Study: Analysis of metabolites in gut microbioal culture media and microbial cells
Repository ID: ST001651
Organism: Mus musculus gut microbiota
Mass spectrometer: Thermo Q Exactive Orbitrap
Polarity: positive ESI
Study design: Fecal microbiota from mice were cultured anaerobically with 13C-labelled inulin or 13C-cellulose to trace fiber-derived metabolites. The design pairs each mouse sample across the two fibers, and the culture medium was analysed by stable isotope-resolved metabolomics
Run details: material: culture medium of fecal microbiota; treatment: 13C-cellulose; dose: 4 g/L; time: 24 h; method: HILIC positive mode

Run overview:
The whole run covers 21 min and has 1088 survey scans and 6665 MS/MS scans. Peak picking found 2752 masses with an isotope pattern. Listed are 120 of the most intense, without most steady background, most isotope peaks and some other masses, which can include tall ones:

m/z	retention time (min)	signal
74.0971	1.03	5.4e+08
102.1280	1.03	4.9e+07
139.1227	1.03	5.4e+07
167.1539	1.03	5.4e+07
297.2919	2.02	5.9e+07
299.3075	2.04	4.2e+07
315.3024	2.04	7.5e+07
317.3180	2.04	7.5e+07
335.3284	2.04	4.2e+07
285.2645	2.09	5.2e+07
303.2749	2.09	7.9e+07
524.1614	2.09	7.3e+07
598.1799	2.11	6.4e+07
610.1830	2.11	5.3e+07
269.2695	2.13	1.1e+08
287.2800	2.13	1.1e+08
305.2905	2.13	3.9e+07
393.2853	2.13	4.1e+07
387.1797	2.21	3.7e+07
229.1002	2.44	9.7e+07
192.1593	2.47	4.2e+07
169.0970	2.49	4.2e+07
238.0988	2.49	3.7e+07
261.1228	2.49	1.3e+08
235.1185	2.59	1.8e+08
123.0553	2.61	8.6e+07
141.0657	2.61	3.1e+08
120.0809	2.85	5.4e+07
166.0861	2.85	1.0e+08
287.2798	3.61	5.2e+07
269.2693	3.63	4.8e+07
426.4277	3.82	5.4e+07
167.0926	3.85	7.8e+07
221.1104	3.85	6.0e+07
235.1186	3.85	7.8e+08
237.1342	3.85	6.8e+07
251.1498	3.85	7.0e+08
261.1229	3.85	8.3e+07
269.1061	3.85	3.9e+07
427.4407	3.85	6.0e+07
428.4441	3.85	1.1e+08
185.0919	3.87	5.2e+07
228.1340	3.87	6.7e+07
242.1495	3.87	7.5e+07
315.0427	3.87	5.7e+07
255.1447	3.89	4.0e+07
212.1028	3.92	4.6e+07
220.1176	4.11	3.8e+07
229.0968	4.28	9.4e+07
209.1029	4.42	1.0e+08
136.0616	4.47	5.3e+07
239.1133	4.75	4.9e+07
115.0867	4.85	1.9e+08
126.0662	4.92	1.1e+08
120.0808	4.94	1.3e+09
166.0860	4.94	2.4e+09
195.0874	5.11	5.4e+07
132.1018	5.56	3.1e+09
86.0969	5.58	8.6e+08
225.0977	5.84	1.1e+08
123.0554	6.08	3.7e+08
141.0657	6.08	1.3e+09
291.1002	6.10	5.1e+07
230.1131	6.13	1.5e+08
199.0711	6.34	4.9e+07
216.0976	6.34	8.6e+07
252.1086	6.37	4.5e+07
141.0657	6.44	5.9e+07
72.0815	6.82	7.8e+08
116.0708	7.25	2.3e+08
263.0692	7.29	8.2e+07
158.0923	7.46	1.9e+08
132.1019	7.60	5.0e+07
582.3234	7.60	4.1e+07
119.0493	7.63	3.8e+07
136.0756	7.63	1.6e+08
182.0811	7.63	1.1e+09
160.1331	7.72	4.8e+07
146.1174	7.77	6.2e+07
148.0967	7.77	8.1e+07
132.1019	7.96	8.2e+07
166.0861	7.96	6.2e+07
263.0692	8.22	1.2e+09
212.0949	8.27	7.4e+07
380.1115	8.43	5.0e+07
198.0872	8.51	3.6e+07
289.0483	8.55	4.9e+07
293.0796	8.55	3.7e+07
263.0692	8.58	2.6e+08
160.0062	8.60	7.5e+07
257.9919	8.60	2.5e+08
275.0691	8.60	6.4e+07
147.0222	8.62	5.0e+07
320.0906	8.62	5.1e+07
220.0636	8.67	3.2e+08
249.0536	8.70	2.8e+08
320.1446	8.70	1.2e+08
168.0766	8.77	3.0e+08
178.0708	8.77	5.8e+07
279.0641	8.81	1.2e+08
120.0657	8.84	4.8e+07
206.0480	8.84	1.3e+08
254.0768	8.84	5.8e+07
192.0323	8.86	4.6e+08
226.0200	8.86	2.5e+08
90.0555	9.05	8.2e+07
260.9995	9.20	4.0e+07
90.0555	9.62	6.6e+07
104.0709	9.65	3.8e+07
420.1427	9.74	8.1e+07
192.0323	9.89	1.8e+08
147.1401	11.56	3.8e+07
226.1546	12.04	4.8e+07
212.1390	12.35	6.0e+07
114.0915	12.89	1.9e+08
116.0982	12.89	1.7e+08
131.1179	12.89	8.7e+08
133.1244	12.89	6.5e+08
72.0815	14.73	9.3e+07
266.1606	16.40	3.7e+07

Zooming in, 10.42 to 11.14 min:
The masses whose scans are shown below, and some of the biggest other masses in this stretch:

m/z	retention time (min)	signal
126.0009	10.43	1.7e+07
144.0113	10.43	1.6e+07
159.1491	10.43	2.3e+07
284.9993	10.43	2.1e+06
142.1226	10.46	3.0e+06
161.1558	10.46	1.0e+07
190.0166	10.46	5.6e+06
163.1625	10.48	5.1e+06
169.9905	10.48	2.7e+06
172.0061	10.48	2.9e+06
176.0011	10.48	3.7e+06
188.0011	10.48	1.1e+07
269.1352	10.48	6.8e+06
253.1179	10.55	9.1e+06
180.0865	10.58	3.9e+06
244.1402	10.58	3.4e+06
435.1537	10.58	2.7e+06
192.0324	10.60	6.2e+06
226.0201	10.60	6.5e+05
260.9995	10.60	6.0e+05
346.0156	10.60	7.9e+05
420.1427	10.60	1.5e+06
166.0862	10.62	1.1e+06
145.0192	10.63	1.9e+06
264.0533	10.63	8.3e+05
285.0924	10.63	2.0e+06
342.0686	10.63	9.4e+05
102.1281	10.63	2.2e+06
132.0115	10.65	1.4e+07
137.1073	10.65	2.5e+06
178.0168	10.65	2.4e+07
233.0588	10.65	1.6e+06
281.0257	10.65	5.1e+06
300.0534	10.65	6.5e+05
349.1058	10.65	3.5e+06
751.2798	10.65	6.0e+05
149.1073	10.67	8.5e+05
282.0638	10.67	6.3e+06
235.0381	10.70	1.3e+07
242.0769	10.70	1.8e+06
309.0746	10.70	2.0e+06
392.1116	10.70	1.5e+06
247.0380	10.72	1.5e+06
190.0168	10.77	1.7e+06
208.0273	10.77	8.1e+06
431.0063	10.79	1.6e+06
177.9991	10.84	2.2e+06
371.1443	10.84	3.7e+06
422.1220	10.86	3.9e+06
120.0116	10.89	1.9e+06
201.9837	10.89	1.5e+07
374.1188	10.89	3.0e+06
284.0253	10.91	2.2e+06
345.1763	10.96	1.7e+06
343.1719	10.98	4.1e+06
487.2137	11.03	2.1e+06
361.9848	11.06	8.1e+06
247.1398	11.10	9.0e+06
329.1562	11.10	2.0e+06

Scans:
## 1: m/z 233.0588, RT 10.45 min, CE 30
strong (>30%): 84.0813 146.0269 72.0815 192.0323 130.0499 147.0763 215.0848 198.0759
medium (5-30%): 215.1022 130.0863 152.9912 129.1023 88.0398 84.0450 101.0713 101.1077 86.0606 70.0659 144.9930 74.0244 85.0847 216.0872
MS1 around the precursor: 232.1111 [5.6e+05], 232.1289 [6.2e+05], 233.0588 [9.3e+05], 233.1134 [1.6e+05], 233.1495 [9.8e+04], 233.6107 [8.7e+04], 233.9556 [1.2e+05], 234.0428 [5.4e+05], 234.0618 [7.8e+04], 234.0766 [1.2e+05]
Ion formula probably C8H13N2O4S+. Likely class: Carboxylic acids and derivatives.
Assigned peaks: m/z 70.0659 C4H8N+; m/z 72.0815 C4H10N+; m/z 74.0244 C2H4NO2+; m/z 84.0450 C4H6NO+; m/z 84.0813 C5H10N+; m/z 86.0606 C4H8NO+; m/z 88.0398 C3H6NO2+; m/z 101.0713 C4H9N2O+; m/z 101.1077 C5H13N2+; m/z 129.1023 C6H13N2O+; m/z 130.0499 C5H8NO3+; m/z 130.0863 C6H12NO2+; m/z 146.0269 C5H8NO2S+ loss of C3H5NO2; m/z 147.0763 C5H11N2O3+ loss of C3H2OS; m/z 192.0323 C6H10NO4S+ loss of C2H3N

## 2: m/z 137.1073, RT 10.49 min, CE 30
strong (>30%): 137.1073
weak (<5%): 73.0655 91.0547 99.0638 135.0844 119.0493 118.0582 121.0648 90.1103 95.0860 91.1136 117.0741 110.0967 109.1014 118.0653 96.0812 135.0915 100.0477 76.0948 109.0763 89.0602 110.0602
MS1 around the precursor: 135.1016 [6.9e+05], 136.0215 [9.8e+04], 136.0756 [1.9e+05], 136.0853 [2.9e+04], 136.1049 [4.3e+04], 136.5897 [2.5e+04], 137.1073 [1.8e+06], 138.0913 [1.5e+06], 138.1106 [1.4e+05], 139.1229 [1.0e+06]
Ion formula probably C8H13N2+. The call may need more than this one scan.

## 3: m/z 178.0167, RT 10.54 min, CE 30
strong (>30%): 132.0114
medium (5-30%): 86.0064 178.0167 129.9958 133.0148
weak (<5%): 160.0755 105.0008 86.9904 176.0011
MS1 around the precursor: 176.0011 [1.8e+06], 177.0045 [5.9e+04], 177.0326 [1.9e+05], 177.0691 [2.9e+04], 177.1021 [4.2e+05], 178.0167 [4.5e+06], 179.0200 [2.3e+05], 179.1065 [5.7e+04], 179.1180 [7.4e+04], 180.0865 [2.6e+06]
Composition C5H8NO4S+; not identified further.
Assigned peaks: m/z 86.0064 C3H4NS+ loss of C2H4O4; m/z 105.0008 C3H5O2S+ loss of C2H3NO2; m/z 129.9958 C4H4NO2S+ loss of CH4O2; m/z 132.0114 C4H6NO2S+ loss of CH2O2; m/z 178.0167 C5H8NO4S+ precursor

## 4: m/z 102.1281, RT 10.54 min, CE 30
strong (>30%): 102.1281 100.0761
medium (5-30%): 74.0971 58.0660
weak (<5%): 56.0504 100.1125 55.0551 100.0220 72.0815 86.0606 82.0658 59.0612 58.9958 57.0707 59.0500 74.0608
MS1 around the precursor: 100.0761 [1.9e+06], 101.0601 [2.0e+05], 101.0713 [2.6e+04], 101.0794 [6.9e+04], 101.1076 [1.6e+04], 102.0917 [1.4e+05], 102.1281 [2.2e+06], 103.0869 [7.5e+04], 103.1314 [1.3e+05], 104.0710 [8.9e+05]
Ion formula probably C6H16N+. The call may need more than this one scan.

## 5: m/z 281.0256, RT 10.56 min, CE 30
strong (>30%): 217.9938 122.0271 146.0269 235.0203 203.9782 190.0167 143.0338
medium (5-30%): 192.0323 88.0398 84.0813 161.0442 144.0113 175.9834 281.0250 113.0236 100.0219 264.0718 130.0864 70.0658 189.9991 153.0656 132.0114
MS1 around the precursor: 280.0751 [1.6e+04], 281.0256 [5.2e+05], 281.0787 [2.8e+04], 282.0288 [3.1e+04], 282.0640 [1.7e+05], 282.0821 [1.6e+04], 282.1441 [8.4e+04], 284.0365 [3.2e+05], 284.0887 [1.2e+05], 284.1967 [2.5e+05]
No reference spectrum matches. Formula candidates: C8H13N2O5S2+ 0.73. If right, neutral C8H12N2O5S2, [M+H]+. If C8H13N2O5S2+: assigned ions: 235.0203 C7H11N2O3S2+, 217.9938 C7H8NO3S2+, 203.9782 C6H6NO3S2+, 192.0323 C6H10NO4S+, 190.0167 C6H8NO4S+, 189.9991 C6H8NO2S2+, 175.9834 C5H6NO2S2+, 161.0442 C6H9O5+, 153.0656 C7H9N2O2+, 146.0269 C5H8NO2S+, 144.0113 C5H6NO2S+, 143.0338 C6H7O4+, 132.0114 C4H6NO2S+, 130.0864 C6H12NO2+, 122.0271 C3H8NO2S+, 113.0236 C5H5O3+, 100.0219 C4H6NS+, 88.0398 C3H6NO2+, 84.0813 C5H10N+, 70.0658 C4H8N+. Precursor loses CH2O2 to 235.0203.

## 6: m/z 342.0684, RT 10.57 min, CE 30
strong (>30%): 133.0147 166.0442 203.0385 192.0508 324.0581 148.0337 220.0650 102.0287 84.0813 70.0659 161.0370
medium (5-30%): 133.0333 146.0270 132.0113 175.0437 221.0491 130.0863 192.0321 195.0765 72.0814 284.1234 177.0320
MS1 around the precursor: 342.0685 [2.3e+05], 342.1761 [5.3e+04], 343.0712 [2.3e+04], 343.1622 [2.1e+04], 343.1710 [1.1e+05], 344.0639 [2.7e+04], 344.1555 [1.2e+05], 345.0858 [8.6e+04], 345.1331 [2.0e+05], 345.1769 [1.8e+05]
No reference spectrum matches. Formula: undetermined. Precursor loses H2O to 324.0581. Fragments with one fitting formula: 130.0863 C6H12NO2+, 84.0813 C5H10N+, 72.0814 C4H10N+. Commonly read as 84.0813 (lysine or pipecolate immonium), though other structures fit.

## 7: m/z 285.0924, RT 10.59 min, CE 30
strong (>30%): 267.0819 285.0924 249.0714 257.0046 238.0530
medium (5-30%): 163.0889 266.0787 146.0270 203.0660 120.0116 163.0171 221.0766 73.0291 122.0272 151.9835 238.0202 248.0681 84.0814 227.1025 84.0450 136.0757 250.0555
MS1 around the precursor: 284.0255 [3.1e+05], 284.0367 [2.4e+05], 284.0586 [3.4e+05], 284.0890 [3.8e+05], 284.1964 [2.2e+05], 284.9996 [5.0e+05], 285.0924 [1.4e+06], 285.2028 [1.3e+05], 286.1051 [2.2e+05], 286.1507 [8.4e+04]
Probably not a sample metabolite as such: calcium adduct ion, CaC8H23NO5S+.

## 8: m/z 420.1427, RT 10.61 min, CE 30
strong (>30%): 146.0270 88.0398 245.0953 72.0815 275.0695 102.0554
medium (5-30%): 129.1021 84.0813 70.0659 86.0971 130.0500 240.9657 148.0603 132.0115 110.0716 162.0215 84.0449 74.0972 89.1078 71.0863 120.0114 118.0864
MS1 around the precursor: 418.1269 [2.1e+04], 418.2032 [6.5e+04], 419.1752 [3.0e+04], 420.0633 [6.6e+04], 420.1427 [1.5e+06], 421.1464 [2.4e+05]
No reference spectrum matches. Formula candidates: C16H26N3O8S+ 0.42. Fragments with one fitting formula: 130.0500 C5H8NO3+, 118.0864 C5H12NO2+, 110.0716 C5H8N3+, 102.0554 C4H8NO2+, 89.1078 C4H13N2+, 88.0398 C3H6NO2+, 86.0971 C5H12N+, 84.0813 C5H10N+, 84.0449 C4H6NO+, 74.0972 C4H12N+, 72.0815 C4H10N+, 71.0863 C5H11+, 70.0659 C4H8N+. Commonly read as 86.0971 (leucine or isoleucine immonium), 84.0813 (lysine or pipecolate immonium), 70.0659 (proline immonium), though other structures fit.

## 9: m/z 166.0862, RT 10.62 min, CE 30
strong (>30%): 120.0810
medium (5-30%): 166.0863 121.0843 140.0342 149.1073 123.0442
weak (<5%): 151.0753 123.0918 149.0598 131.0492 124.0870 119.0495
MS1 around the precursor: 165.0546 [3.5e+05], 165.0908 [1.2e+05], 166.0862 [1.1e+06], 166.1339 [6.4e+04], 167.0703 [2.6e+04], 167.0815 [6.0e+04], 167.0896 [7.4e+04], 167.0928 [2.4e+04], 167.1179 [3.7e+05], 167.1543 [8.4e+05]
Likely Phenylalanine, NC(Cc1ccccc1)C(=O)O (C9H11NO2, [M+H]+). Likely class: Carboxylic acids and derivatives.
Chance of each structure for C9H11NO2 [M+H]+: Phenylalanine, NC(Cc1ccccc1)C(=O)O (89%); not listed (11%)
Assigned peaks: m/z 120.0810 C8H10N+ phenylalanine immonium; m/z 123.0442 C7H7O2+ loss of C2H5N; m/z 166.0863 C9H12NO2+ precursor

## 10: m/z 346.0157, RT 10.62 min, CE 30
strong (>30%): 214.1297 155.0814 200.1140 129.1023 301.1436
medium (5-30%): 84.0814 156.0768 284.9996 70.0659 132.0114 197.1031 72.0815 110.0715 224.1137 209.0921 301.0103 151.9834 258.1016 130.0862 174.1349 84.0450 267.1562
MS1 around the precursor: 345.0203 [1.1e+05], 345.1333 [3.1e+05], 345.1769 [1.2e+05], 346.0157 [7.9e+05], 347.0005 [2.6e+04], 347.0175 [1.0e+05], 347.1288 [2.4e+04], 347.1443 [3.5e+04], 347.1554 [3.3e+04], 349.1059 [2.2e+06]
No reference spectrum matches. Formula: undetermined. Fragments with one fitting formula: 130.0862 C6H12NO2+, 129.1023 C6H13N2O+, 110.0715 C5H8N3+, 84.0814 C5H10N+, 84.0450 C4H6NO+, 72.0815 C4H10N+, 70.0659 C4H8N+. Commonly read as 84.0814 (lysine or pipecolate immonium), 70.0659 (proline immonium), though other structures fit.

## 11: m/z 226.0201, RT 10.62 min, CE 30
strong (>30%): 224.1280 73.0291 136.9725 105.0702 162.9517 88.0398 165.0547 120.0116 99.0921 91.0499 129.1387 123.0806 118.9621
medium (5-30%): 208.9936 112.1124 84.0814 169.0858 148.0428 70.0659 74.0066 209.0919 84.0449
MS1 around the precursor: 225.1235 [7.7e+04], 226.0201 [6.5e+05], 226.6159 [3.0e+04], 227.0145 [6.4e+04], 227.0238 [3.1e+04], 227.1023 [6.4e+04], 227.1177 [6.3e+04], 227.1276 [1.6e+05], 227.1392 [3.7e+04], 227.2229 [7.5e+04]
C6H12NO4S2+; most likely C6H11NO4S2 as [M+H]+. No structure assigned.

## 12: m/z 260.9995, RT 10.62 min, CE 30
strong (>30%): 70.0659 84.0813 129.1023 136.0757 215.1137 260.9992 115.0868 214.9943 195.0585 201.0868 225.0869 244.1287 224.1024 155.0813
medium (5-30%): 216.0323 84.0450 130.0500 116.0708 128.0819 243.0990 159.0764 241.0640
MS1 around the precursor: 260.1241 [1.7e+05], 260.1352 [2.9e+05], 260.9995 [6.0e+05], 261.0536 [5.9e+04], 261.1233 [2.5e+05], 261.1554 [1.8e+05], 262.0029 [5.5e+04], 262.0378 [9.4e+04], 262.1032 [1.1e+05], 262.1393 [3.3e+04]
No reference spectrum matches. Formula: undetermined. Precursor loses CH2O2 to 214.9943.

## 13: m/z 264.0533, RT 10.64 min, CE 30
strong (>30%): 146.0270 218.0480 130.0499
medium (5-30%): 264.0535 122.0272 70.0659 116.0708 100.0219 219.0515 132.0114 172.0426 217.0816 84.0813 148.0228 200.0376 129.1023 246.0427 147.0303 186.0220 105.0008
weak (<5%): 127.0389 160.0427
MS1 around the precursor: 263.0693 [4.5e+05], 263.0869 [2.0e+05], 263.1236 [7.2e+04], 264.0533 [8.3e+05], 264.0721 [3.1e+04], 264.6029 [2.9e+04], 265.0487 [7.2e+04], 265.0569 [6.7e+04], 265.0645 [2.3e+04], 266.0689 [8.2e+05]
Ion formula probably C9H14NO6S+. Likely class: Carboxylic acids and derivatives.
Chance of each structure for C9H13NO6S [M+H]+: NAc-OCPC, CC(=O)NC(CSCCC(=O)C(=O)O)C(=O)O (29%); not listed (71%)
Assigned peaks: m/z 70.0659 C4H8N+; m/z 84.0813 C5H10N+; m/z 100.0219 C4H6NS+; m/z 105.0008 C3H5O2S+; m/z 116.0708 C5H10NO2+; m/z 122.0272 C3H8NO2S+; m/z 127.0389 C6H7O3+; m/z 130.0499 C5H8NO3+; m/z 132.0114 C4H6NO2S+; m/z 146.0270 C5H8NO2S+; m/z 160.0427 C6H10NO2S+; m/z 172.0426 C7H10NO2S+ loss of C2H4O4; m/z 186.0220 C7H8NO3S+ loss of C2H6O3; m/z 200.0376 C8H10NO3S+ loss of CH2O2 + H2O; m/z 218.0480 C8H12NO4S+ loss of CH2O2; m/z 246.0427 C9H12NO5S+ loss of H2O; m/z 264.0535 C9H14NO6S+ precursor

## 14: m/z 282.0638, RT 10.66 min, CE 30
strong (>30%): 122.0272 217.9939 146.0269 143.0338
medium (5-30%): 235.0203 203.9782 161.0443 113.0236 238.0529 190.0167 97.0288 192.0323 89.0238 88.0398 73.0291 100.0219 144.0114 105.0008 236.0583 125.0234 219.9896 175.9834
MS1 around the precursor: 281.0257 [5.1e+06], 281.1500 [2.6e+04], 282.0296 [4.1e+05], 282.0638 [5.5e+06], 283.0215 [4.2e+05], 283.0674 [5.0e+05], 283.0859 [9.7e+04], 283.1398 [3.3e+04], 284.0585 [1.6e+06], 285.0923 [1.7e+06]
C9H16NO7S+; most likely C9H15NO7S as [M+H]+. No structure assigned.
Assigned peaks: m/z 73.0291 C3H5O2+; m/z 88.0398 C3H6NO2+; m/z 89.0238 C3H5O3+; m/z 97.0288 C5H5O2+; m/z 100.0219 C4H6NS+; m/z 105.0008 C3H5O2S+; m/z 113.0236 C5H5O3+; m/z 122.0272 C3H8NO2S+; m/z 125.0234 C6H5O3+; m/z 143.0338 C6H7O4+; m/z 144.0114 C5H6NO2S+; m/z 146.0269 C5H8NO2S+; m/z 161.0443 C6H9O5+; m/z 175.9834 C4H2NO7+; m/z 190.0167 C6H8NO4S+ loss of C3H8O3; m/z 192.0323 C6H10NO4S+ loss of C3H6O3; m/z 236.0583 C8H14NO5S+ loss of CH2O2

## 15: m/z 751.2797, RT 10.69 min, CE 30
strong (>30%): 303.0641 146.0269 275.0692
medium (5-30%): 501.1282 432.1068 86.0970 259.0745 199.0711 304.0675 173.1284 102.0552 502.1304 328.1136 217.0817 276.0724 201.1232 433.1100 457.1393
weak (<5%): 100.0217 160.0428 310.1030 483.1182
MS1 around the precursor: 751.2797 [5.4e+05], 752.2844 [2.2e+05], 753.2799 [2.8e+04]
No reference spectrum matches. Formula: undetermined. Fragments with one fitting formula: 102.0552 C4H8NO2+, 86.0970 C5H12N+. Commonly read as 86.0970 (leucine or isoleucine immonium), though other structures fit.

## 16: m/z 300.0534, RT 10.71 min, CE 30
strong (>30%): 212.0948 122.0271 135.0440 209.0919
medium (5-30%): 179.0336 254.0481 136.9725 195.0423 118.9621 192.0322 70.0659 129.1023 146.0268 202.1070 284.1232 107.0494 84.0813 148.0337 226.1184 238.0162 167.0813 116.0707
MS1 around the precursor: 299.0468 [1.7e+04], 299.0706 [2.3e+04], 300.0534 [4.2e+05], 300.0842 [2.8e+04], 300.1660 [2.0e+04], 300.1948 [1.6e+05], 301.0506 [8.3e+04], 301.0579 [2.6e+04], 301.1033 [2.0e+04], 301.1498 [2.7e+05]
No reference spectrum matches. Formula: undetermined. Precursor loses CH2O2 to 254.0481. Fragments with one fitting formula: 116.0707 C5H10NO2+, 107.0494 C7H7O+, 84.0813 C5H10N+, 70.0659 C4H8N+. Commonly read as 70.0659 (proline immonium), though other structures fit.

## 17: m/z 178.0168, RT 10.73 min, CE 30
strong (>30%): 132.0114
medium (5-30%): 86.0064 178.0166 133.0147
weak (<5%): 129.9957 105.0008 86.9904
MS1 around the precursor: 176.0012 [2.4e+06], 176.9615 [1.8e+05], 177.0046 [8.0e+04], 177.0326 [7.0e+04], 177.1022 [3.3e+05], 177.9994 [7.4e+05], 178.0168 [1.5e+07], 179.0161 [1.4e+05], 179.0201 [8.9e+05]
Composition C5H8NO4S+; not identified further.
Assigned peaks: m/z 86.0064 C3H4NS+ loss of C2H4O4; m/z 105.0008 C3H5O2S+ loss of C2H3NO2; m/z 129.9957 C4H4NO2S+ loss of CH4O2; m/z 132.0114 C4H6NO2S+ loss of CH2O2; m/z 178.0166 C5H8NO4S+ precursor

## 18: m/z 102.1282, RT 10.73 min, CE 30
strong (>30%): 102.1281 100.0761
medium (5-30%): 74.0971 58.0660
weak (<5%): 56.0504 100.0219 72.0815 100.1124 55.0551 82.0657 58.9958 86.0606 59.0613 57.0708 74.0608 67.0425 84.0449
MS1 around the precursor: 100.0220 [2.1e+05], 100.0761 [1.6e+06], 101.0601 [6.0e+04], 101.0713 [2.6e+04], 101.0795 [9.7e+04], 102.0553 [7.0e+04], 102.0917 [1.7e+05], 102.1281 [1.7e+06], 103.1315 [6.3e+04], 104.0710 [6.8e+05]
Ion formula probably C6H16N+. The call may need more than this one scan.

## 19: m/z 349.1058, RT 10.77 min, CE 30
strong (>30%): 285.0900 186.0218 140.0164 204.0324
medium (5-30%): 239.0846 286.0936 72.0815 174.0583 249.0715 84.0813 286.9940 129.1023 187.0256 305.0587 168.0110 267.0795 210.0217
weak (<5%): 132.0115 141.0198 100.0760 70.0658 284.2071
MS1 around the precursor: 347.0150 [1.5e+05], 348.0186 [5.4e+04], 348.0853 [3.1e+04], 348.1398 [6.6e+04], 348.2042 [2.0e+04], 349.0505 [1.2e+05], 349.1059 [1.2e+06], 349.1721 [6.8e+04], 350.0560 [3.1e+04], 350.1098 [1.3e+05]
Probably not a sample metabolite as such: iron adduct ion, FeC12H25N2O6+.

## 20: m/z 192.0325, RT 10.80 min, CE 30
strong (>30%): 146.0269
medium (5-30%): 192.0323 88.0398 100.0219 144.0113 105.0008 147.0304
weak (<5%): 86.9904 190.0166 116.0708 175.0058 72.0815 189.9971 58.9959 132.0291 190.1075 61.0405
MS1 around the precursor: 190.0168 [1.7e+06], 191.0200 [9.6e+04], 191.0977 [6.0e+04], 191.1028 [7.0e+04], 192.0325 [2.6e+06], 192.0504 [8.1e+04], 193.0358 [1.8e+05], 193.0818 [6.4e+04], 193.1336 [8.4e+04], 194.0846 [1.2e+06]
Level 3: related to the [M+H]+ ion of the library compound, O=C(O)CC(NCCS)C(=O)O, with -H2 (-2.0157 Da). 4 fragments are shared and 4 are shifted. Likely C6H9NO4S, observed as [M+H]+. Probably two fewer hydrogens (one more ring or double bond); the site is not known. The formula is firmer than the structure.
Assigned peaks: m/z 58.9959 C2H3S+; m/z 86.9904 C3H3OS+; m/z 88.0398 C3H6NO2+; m/z 100.0219 C4H6NS+ loss of C2H4O4; m/z 105.0008 C3H5O2S+ loss of C3H5NO2; m/z 132.0291 C4H6NO4+ loss of C2H4S; m/z 146.0269 C5H8NO2S+ loss of CH2O2; m/z 192.0323 C6H10NO4S+ precursor

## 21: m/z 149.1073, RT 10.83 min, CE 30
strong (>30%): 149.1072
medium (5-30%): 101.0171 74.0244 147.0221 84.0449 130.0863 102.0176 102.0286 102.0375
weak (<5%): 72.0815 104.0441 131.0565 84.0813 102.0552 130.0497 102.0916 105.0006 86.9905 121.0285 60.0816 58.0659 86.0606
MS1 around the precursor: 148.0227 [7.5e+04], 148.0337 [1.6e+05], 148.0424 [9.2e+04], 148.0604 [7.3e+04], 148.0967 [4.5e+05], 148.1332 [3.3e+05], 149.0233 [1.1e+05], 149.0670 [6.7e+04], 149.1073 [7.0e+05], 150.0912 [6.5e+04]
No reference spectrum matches. Formula: undetermined. Fragments with one fitting formula: 84.0813 C5H10N+, 72.0815 C4H10N+. Commonly read as 84.0813 (lysine or pipecolate immonium), though other structures fit.

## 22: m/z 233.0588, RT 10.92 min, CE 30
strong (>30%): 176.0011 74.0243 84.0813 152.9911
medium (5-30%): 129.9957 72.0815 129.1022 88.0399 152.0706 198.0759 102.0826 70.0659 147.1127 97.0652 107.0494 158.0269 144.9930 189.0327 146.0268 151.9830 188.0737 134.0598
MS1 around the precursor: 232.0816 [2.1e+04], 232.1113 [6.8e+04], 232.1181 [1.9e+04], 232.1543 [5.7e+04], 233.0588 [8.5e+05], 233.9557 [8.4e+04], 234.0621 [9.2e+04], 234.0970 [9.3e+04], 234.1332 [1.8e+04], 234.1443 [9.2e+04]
Composition C8H13N2O4S+; not identified further. This ion alone may not settle the call.
Assigned peaks: m/z 70.0659 C4H8N+; m/z 72.0815 C4H10N+; m/z 74.0243 C2H4NO2+; m/z 84.0813 C5H10N+; m/z 88.0399 C3H6NO2+; m/z 97.0652 C6H9O+; m/z 107.0494 C7H7O+; m/z 129.1022 C6H13N2O+; m/z 129.9957 C4H4NO2S+; m/z 134.0598 C8H8NO+; m/z 146.0268 C5H8NO2S+ loss of C3H5NO2; m/z 152.0706 C8H10NO2+ loss of H3NO2S; m/z 158.0269 C6H8NO2S+ loss of C2H5NO2; m/z 176.0011 C5H6NO4S+ loss of C3H7N; m/z 189.0327 C6H9N2O3S+ loss of C2H4O

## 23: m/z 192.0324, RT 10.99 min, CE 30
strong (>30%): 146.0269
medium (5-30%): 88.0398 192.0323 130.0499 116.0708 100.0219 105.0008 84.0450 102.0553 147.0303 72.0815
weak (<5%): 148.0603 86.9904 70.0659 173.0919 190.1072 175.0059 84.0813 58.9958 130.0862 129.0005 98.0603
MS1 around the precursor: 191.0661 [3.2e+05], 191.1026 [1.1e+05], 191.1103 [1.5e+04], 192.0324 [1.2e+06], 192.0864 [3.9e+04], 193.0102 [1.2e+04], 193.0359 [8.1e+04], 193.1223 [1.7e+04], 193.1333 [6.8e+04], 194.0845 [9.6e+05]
Composition C6H10NO4S+; not identified further.
Assigned peaks: m/z 70.0659 C4H8N+; m/z 72.0815 C4H10N+; m/z 84.0450 C4H6NO+; m/z 86.9904 C3H3OS+; m/z 88.0398 C3H6NO2+; m/z 100.0219 C4H6NS+ loss of C2H4O4; m/z 102.0553 C4H8NO2+ loss of C2H2O2S; m/z 105.0008 C3H5O2S+ loss of C3H5NO2; m/z 116.0708 C5H10NO2+ loss of CO2S; m/z 130.0499 C5H8NO3+ loss of CH2OS; m/z 146.0269 C5H8NO2S+ loss of CH2O2; m/z 148.0603 C5H10NO4+ loss of CS; m/z 192.0323 C6H10NO4S+ precursor

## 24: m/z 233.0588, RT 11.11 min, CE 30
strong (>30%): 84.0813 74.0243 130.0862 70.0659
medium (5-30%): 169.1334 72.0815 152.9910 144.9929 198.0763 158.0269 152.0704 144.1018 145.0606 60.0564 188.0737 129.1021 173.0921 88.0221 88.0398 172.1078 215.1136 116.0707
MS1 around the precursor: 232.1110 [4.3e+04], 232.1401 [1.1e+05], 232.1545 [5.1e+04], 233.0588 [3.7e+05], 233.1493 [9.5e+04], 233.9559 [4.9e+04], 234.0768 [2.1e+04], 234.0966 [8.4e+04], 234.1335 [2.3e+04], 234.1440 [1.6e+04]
Ion formula probably C8H13N2O4S+. This ion alone may not settle the call.
Assigned peaks: m/z 70.0659 C4H8N+; m/z 72.0815 C4H10N+; m/z 74.0243 C2H4NO2+; m/z 84.0813 C5H10N+; m/z 88.0221 C3H6NS+; m/z 88.0398 C3H6NO2+; m/z 116.0707 C5H10NO2+; m/z 129.1021 C6H13N2O+; m/z 130.0862 C6H12NO2+; m/z 145.0606 C5H9N2O3+ loss of C3H4OS; m/z 152.0704 C8H10NO2+ loss of H3NO2S; m/z 158.0269 C6H8NO2S+ loss of C2H5NO2; m/z 173.0921 C7H13N2O3+ loss of COS

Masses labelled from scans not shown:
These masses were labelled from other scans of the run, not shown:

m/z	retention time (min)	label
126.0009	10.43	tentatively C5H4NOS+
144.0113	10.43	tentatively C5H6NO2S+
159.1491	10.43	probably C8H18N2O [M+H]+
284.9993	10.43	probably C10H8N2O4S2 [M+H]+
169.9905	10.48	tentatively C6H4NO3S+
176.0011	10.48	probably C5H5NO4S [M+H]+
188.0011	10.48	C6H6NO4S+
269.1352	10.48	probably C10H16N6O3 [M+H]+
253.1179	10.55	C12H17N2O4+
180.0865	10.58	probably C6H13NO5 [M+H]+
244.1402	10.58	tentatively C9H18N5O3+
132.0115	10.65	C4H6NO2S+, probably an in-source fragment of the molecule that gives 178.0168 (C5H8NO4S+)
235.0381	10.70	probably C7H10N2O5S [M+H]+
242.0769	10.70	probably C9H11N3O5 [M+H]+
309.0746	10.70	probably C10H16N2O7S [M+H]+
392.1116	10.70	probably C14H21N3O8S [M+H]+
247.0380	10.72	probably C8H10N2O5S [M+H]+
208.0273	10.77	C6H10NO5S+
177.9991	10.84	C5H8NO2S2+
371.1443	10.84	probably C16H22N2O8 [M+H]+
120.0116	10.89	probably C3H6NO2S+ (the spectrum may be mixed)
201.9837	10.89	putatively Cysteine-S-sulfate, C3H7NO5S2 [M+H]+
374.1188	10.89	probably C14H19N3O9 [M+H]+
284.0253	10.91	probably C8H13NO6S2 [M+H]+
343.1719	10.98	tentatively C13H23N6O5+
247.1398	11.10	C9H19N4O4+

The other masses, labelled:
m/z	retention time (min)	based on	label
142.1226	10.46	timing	probably [M+H-NH3]+ of the molecule that gives 159.1491 (C8H18N2O)
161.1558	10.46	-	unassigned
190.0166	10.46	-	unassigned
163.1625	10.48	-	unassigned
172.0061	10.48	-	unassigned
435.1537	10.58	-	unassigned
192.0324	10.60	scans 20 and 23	probably C6H9NO4S [M+H]+
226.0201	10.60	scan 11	probably C6H11NO4S2 [M+H]+
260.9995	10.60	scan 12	unassigned
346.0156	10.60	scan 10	unassigned
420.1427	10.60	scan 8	unassigned
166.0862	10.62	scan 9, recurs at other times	likely Phenylalanine, C9H11NO2 [M+H]+ (perhaps background, or a peak's tail)
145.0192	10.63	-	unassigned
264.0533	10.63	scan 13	tentatively C9H14NO6S+
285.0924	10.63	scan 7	probably a calcium adduct ion
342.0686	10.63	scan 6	unassigned
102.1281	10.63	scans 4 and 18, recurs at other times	tentatively C6H16N+ (perhaps background, or a peak's tail)
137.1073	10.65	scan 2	tentatively C8H13N2+
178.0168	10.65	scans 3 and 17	C5H8NO4S+
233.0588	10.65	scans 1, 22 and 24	tentatively C8H13N2O4S+
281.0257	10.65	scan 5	unassigned
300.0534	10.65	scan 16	unassigned
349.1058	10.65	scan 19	probably an iron adduct ion
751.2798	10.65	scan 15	unassigned
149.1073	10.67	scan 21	unassigned
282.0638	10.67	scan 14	probably C9H15NO7S [M+H]+
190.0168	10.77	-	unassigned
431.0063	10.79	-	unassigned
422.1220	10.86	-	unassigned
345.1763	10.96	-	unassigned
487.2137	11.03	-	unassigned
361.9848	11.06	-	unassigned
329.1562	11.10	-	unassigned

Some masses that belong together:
- At 10.43 min, 2 masses probably come from one molecule, C8H18N2O: 159.1491 [M+H]+ and 142.1226 [M+H-NH3]+.